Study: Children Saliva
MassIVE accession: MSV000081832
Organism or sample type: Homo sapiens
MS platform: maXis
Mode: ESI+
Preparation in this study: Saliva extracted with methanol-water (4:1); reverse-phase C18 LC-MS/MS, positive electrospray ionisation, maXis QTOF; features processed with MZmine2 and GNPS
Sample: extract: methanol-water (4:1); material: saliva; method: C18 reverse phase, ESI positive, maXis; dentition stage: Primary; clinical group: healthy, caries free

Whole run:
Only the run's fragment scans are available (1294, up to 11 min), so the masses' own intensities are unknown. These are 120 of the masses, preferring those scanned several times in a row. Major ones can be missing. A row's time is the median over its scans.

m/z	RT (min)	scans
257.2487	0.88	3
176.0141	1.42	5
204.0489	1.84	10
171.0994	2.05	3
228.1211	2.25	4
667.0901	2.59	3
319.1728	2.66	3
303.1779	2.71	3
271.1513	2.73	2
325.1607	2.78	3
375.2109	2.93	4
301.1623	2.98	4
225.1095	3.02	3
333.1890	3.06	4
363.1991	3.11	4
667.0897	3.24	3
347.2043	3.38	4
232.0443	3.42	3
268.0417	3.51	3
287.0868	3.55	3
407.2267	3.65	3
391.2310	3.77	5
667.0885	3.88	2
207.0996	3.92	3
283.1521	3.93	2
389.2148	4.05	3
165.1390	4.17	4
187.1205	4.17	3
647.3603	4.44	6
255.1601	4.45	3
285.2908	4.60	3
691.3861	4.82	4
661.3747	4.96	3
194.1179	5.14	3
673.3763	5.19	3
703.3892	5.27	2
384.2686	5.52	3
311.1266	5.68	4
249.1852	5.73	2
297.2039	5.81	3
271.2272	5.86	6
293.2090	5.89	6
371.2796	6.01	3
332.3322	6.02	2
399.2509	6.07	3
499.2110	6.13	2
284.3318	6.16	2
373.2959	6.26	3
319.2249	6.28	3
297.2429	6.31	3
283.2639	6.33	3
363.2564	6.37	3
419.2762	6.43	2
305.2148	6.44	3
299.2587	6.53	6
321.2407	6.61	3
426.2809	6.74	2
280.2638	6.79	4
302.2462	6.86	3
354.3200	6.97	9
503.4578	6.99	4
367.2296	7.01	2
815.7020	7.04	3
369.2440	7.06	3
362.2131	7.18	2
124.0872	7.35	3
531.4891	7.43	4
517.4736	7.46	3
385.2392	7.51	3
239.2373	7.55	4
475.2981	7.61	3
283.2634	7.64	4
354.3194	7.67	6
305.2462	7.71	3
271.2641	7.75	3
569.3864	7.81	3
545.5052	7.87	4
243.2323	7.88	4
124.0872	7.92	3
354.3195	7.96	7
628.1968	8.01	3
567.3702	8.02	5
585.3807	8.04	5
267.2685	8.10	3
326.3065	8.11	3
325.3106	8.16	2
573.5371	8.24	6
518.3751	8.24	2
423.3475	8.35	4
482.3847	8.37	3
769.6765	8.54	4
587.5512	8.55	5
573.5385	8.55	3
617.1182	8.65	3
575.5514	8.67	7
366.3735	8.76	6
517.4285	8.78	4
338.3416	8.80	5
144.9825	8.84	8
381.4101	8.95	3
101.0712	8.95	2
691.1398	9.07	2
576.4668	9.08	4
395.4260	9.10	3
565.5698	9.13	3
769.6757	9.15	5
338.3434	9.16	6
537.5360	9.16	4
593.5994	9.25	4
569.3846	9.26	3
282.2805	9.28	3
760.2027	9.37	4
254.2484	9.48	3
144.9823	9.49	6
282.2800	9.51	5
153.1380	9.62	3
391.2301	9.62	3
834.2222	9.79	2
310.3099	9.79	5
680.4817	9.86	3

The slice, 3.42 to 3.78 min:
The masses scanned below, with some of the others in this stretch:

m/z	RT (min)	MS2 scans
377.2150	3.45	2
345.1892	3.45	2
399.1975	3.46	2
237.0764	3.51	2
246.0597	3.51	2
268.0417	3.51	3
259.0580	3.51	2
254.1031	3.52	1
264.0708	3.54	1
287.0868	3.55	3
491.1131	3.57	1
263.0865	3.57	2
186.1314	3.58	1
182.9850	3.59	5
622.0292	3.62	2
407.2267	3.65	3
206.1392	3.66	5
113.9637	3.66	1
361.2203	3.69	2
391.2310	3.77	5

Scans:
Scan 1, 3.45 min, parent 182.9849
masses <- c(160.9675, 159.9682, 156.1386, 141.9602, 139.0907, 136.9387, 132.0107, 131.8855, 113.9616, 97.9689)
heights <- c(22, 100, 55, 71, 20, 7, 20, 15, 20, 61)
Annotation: Likely inorganic or metal-containing ion.

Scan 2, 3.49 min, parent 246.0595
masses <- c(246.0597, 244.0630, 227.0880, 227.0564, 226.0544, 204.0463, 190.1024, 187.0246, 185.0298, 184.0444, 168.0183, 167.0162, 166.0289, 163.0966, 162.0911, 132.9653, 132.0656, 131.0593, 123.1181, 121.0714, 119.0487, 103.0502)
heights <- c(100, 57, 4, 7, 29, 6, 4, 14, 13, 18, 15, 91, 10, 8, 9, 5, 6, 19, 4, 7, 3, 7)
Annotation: [M+H]+ of C10H12FNO3S, probably 4-(2-acetamidoethyl)benzenesulfonyl fluoride, CC(=O)NCCc1ccc(S(=O)(=O)F)cc1. Likely class: Benzene and substituted derivatives.
Assigned peaks: 246.0597: C10H13FNO3S+ (precursor); 226.0544: C10H12NO3S+ loss of HF; 185.0298: C8H8FNOS+•; 166.0289: C8H5FNO2+; 162.0911: C10H12NO+ from *c1ccc(CCNC(C)=O)cc1
Ranked candidates for C10H12FNO3S [M+H]+: 4-(2-acetamidoethyl)benzenesulfonyl fluoride, CC(=O)NCCc1ccc(S(=O)(=O)F)cc1, p=71%; other, p=29%

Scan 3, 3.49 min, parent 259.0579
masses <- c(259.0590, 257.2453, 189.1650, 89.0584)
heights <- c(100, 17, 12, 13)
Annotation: Ion formula probably C12H12NaO5+. Another ion of the same compound would help confirm this.

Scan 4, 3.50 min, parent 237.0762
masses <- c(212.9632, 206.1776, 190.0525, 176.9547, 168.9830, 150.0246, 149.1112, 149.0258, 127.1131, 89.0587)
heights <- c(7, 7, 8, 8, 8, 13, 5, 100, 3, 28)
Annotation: The ion is C12H13O5+. This scan alone may not settle the call. Much of the strong signal is not assigned to this ion.

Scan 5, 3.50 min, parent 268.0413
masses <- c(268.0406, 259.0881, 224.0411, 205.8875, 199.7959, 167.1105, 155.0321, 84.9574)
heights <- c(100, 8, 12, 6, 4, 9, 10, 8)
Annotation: Elutes with scan 2, and together they fit one molecule, C10H12FNO3S, as [M+H]+ there and [M+Na]+ here. The ion is then C10H12FNNaO3S+.

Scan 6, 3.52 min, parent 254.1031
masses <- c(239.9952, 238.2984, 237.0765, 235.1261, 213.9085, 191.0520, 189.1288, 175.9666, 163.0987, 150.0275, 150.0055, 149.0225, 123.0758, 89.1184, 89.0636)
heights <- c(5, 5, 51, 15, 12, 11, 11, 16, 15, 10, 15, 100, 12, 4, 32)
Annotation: Ion formula probably C12H16NO5+. This scan alone may not settle the call.
Assigned peaks: 237.0765: C12H13O5+ loss of NH3; 163.0987: C10H13NO+•; 149.0225: C8H5O3+ loss of C4H11NO2

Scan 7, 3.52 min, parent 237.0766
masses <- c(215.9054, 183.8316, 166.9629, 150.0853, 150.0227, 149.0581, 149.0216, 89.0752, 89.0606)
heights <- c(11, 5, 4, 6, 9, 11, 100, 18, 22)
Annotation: The ion is C12H13O5+. This scan alone may not settle the call. Much of the strong signal is not assigned to this ion.

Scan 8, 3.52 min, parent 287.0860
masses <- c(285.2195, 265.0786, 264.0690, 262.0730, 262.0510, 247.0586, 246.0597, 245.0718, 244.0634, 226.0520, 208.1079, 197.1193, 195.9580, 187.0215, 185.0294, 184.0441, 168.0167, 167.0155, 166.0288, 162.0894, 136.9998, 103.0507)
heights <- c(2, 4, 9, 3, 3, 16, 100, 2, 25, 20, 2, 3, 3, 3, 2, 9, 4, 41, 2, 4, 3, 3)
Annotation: The ion is C12H16FN2O3S+. Another ion of the same compound would help confirm this.
Assigned peaks: 246.0597: C10H13FNO3S+ loss of C2H3N; 226.0520: C10H12NO3S+ loss of C2H4FN; 184.0441: C5H11FNO3S+ loss of C7H5N; 167.0155: C8H7O2S+ loss of C4H9FN2O

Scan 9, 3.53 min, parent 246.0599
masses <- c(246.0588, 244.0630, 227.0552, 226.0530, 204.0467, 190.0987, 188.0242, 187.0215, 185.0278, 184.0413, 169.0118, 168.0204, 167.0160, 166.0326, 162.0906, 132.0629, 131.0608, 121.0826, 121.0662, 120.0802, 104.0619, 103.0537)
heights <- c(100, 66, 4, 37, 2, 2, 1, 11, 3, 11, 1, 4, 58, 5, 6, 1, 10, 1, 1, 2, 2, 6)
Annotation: The ion is C10H13FNO3S+. Likely class: Benzene and substituted derivatives.
Assigned peaks: 246.0588: C10H13FNO3S+ (precursor); 226.0530: C10H12NO3S+ loss of HF; 187.0215: C8H8FO2S+ loss of C2H5NO; 185.0278: C8H9O3S+ loss of C2H4FN; 162.0906: C10H12NO+ loss of HFO2S; 103.0537: C8H7+ loss of C2H6FNO3S

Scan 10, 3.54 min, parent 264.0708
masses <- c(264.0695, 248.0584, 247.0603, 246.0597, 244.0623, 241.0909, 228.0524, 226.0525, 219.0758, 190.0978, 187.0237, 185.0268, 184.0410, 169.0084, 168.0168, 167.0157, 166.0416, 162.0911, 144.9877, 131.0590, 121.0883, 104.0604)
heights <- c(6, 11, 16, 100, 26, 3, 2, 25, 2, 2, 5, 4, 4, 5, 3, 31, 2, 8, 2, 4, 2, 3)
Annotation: Ion formula probably C10H15FNO4S+. Another ion of the same compound would help confirm this.
Assigned peaks: 264.0695: C10H15FNO4S+ (precursor); 246.0597: C10H13FNO3S+ loss of H2O; 244.0623: C10H14NO4S+ loss of HF; 226.0525: C10H12NO3S+; 167.0157: C8H7O2S+; 162.0911: C10H12NO+

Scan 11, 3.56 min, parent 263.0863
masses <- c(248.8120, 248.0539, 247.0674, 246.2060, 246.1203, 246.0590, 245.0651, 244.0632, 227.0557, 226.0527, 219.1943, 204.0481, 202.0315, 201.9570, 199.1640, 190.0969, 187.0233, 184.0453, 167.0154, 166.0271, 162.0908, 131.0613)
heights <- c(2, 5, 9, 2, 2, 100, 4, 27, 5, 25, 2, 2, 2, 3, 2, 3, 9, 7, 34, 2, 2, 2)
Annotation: Comes out with scan 2, and together they fit one molecule, C10H12FNO3S, as [M+H]+ there and [M+NH4]+ here. [M+NH4]+ of C10H12FNO3S, probably 4-(2-acetamidoethyl)benzenesulfonyl fluoride, CC(=O)NCCc1ccc(S(=O)(=O)F)cc1. Likely class: Benzene and substituted derivatives.
Assigned peaks: 246.0590: C10H13FNO3S+ loss of NH3; 187.0233: C8H8FO2S+ from *CCc1ccc(S(=O)(=O)F)cc1; 167.0154: C8H7O2S+
Ranked candidates for C10H12FNO3S [M+NH4]+: 4-(2-acetamidoethyl)benzenesulfonyl fluoride, CC(=O)NCCc1ccc(S(=O)(=O)F)cc1, p=74%; other, p=26%

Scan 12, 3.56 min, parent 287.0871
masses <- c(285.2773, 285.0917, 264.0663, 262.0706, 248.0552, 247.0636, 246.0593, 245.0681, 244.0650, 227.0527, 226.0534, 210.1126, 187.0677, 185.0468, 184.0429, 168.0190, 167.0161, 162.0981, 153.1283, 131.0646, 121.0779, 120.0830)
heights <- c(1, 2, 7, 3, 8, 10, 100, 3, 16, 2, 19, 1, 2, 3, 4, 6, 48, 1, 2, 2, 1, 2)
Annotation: The ion is C12H16FN2O3S+. Another ion of the same compound would help confirm this.
Assigned peaks: 246.0593: C10H13FNO3S+ loss of C2H3N; 226.0534: C10H12NO3S+ loss of C2H4FN

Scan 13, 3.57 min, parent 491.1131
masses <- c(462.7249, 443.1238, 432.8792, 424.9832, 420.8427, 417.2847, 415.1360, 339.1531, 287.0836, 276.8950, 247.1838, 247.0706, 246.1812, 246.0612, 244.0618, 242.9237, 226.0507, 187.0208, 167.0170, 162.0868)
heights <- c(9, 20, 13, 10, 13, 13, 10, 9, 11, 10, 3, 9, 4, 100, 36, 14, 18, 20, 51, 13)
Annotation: Appears at about the same time as scan 2, and together they fit one molecule, C10H12FNO3S, as [M+H]+ there and [2M+H]+ here. Tentatively 4-(2-acetamidoethyl)benzenesulfonyl fluoride, CC(=O)NCCc1ccc(S(=O)(=O)F)cc1 (C10H12FNO3S, [2M+H]+). Another ion of the same compound would help confirm this.
Assigned peaks: 415.1360: C20H25F2O5S+ loss of N2OS

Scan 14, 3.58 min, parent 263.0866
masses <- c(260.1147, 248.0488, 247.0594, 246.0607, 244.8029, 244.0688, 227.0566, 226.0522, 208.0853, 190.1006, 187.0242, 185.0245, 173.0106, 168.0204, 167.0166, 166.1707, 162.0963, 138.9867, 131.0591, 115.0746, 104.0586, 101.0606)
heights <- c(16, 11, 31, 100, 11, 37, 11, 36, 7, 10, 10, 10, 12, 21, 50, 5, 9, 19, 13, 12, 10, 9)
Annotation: Comes out with scan 2, and together they fit one molecule, C10H12FNO3S, as [M+H]+ there and [M+NH4]+ here. [M+NH4]+ of C10H12FNO3S, probably 4-(2-acetamidoethyl)benzenesulfonyl fluoride, CC(=O)NCCc1ccc(S(=O)(=O)F)cc1. Likely class: Benzene and substituted derivatives.
Assigned peaks: 246.0607: C10H13FNO3S+ loss of NH3; 244.0688: C10H13FN2O2S+•; 138.9867: C3H4FO3S+ loss of C7H12N2; 115.0746: C6H11O2+ loss of C4H5FN2OS; 101.0606: C5H9O2+ loss of C5H7FN2OS
Ranked candidates for C10H12FNO3S [M+NH4]+: 4-(2-acetamidoethyl)benzenesulfonyl fluoride, CC(=O)NCCc1ccc(S(=O)(=O)F)cc1, p=71%; other, p=29%

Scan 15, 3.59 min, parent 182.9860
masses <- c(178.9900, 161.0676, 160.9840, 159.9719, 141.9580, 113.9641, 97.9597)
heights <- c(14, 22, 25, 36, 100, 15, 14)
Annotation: Likely inorganic or metal-containing ion.

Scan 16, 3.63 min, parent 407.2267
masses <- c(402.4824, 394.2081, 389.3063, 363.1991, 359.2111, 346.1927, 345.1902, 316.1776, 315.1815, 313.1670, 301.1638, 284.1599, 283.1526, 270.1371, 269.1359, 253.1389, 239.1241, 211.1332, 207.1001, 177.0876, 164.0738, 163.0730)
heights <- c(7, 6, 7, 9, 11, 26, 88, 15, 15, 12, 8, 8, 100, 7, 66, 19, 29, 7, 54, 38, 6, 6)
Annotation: Ion formula probably C15H31N6O7+.
Assigned peaks: 363.1991: C13H27N6O6+ loss of C2H4O; 284.1599: C13H22N3O4+ loss of C2H9N3O3; 283.1526: C13H21N3O4+•; 269.1359: C9H21N2O7+ loss of C6H10N4; 253.1389: C9H21N2O6+ loss of C6H10N4O; 239.1241: C8H19N2O6+ loss of C7H12N4O; 163.0730: C6H7N6+
Ranked candidates for C15H30N6O7 [M+H]+: COCOCN(COC)c1nc(N(CO)COC)nc(N(COC)COC)n1, p=26%; other, p=74%

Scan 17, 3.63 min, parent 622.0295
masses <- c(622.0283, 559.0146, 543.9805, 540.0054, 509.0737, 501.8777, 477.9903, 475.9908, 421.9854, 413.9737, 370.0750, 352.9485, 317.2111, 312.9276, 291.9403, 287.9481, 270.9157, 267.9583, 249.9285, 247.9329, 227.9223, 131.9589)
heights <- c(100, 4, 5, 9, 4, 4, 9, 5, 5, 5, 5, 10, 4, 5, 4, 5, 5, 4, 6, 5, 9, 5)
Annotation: Mass differences fit C6H6 to 543.9805.

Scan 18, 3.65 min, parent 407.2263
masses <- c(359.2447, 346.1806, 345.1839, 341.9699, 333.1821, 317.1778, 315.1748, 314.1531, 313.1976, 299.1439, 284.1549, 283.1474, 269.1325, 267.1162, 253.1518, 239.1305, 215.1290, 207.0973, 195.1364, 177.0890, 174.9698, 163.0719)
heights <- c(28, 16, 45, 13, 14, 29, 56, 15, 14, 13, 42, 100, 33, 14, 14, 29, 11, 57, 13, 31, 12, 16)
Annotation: Ion formula probably C15H31N6O7+. This scan alone may not settle the call.
Assigned peaks: 317.1778: C8H25N6O7+ loss of C7H6; 284.1549: C8H22N5O6+ loss of C7H9NO; 177.0890: C7H9N6+
Ranked candidates for C15H30N6O7 [M+H]+: COCOCN(COC)c1nc(N(CO)COC)nc(N(COC)COC)n1, p=31%; other, p=69%

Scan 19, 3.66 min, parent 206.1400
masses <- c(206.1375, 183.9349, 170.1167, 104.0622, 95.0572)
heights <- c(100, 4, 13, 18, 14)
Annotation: Ion formula probably C9H20NO4+. This scan alone may not settle the call.
Assigned peaks: 206.1375: C9H20NO4+ (precursor); 170.1167: C9H16NO2+ loss of 2 H2O; 104.0622: C8H8+•

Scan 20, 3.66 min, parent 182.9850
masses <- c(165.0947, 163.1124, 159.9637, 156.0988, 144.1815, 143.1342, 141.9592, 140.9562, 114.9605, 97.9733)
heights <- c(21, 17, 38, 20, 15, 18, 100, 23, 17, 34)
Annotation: Likely inorganic or metal-containing ion. This scan alone may not settle the call.

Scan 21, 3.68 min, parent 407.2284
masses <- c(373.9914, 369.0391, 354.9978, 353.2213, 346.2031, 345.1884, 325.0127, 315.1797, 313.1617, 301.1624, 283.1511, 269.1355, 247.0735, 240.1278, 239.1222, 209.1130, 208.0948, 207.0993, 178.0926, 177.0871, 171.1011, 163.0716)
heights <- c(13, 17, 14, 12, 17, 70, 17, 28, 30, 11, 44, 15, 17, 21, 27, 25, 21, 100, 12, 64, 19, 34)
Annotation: Ion formula probably C15H31N6O7+.
Assigned peaks: 345.1884: C13H25N6O5+ loss of C2H6O2; 315.1797: C14H25N3O5+•; 313.1617: C12H21N6O4+; 301.1624: C11H21N6O4+ loss of C4H10O3; 283.1511: C10H23N2O7+ loss of C5H8N4; 269.1355: C9H21N2O7+ loss of C6H10N4; 207.0993: C8H11N6O+; 171.1011: C9H15O3+
Ranked candidates for C15H30N6O7 [M+H]+: COCOCN(COC)c1nc(N(CO)COC)nc(N(COC)COC)n1, p=26%; other, p=74%

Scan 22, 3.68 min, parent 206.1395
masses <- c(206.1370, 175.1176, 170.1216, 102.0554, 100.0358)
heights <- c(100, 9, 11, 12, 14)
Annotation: Ion formula probably C9H20NO4+.

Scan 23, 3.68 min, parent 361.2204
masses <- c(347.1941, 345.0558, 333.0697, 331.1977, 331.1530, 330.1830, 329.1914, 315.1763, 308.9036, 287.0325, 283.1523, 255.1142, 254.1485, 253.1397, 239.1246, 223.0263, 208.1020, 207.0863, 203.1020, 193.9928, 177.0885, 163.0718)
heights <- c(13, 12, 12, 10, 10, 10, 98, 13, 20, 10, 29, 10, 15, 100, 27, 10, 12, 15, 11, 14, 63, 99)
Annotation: Ion formula probably C14H29N6O5+.
Assigned peaks: 329.1914: C13H25N6O4+ loss of CH4O; 315.1763: C12H23N6O4+ loss of C2H6O; 239.1246: C11H17N3O3+•; 203.1020: C8H15N2O4+ loss of C6H14N4O; 177.0885: C7H9N6+
Ranked candidates for C14H28N6O5 [M+H]+: COCN(COC)c1nc(N(C)CCO)nc(N(COC)COC)n1, p=9%; CCN(COC)c1nc(N(COC)COC)nc(N(CO)C(C)O)n1, p=8%; COCN(C)c1nc(N(CCO)COC)nc(N(COC)COC)n1, p=5%; COCN(C)c1nc(N(COC)COC)nc(N(COC)COC)n1, p=4%; other, p=74%

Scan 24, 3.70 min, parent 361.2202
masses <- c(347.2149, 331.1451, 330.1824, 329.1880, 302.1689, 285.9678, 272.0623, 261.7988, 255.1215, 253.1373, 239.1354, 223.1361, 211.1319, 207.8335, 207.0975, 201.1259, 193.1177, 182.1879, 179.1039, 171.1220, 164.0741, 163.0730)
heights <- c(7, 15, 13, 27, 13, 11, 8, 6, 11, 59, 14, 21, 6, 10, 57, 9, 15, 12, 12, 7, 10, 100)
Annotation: Ion C14H29N6O5+, likely [M+H]+ of C14H28N6O5; structure open. This scan alone may not settle the call.
Assigned peaks: 239.1354: C7H19N4O5+ loss of C7H10N2; 207.0975: C7H15N2O5+ loss of C7H14N4; 193.1177: C7H17N2O4+ loss of C7H12N4O; 179.1039: C7H11N6+; 163.0730: C6H7N6+
Ranked candidates for C14H28N6O5 [M+H]+: CCN(COC)c1nc(N(CO)COC)nc(N(COC)COC)n1, p=7%; COCN(COC)c1nc(N(C)CCO)nc(N(COC)COC)n1, p=3%; COCN(C)c1nc(N(CCO)COC)nc(N(COC)COC)n1, p=3%; COCN(C)c1nc(N(CCO)COC)nc(N(CCO)COC)n1, p=3%; other, p=84%

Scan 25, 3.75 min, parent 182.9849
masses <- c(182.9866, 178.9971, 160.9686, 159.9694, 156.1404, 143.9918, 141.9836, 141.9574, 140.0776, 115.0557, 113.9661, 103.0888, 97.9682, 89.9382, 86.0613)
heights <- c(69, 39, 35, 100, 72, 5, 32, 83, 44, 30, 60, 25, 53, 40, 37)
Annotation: Likely inorganic or metal-containing ion. This scan alone may not settle the call.

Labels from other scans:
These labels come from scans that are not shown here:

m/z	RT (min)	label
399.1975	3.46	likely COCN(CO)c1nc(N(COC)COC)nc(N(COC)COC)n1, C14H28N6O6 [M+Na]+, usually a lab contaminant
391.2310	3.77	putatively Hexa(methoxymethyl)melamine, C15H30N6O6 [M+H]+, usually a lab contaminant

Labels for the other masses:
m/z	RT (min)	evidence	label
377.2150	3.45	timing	probably [M+H]+ of the molecule that gives 399.1975 (likely COCN(CO)c1nc(N(COC)COC)nc(N(COC)COC)n1), usually a lab contaminant
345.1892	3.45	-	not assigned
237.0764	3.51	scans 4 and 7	probably C12H13O5+ (the spectrum may be mixed)
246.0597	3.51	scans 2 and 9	likely 4-(2-acetamidoethyl)benzenesulfonyl fluoride, C10H12FNO3S [M+H]+
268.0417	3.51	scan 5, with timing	probably [M+Na]+ of the molecule that gives 246.0597 (likely 4-(2-acetamidoethyl)benzenesulfonyl fluoride)
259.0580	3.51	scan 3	tentatively C12H12NaO5+
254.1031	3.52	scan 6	tentatively C12H16NO5+
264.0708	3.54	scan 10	tentatively C10H15FNO4S+
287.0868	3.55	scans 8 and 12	probably C12H16FN2O3S+
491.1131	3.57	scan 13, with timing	probably [2M+H]+ of the molecule that gives 246.0597 (likely 4-(2-acetamidoethyl)benzenesulfonyl fluoride)
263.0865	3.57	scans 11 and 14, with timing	probably [M+NH4]+ of the molecule that gives 246.0597 (likely 4-(2-acetamidoethyl)benzenesulfonyl fluoride)
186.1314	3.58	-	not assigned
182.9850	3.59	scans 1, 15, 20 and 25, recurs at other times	probably an inorganic or metal-containing ion (perhaps background, or a peak's tail)
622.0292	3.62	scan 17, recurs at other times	not assigned (perhaps background, or a peak's tail)
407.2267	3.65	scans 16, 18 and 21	tentatively C15H31N6O7+
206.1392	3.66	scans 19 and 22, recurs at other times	tentatively C9H20NO4+ (perhaps background, or a peak's tail)
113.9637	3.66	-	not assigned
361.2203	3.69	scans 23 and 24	probably C14H28N6O5 [M+H]+

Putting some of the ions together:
- At 3.46 min, 2 masses probably come from one molecule, likely COCN(CO)c1nc(N(COC)COC)nc(N(COC)COC)n1 (C14H28N6O6), usually a lab contaminant: 399.1975 [M+Na]+ and 377.2150 [M+H]+.
- At 3.51 min, 4 masses probably come from one molecule, likely 4-(2-acetamidoethyl)benzenesulfonyl fluoride (C10H12FNO3S): 246.0597 [M+H]+, 268.0417 [M+Na]+, 263.0865 [M+NH4]+ and 491.1131 [2M+H]+.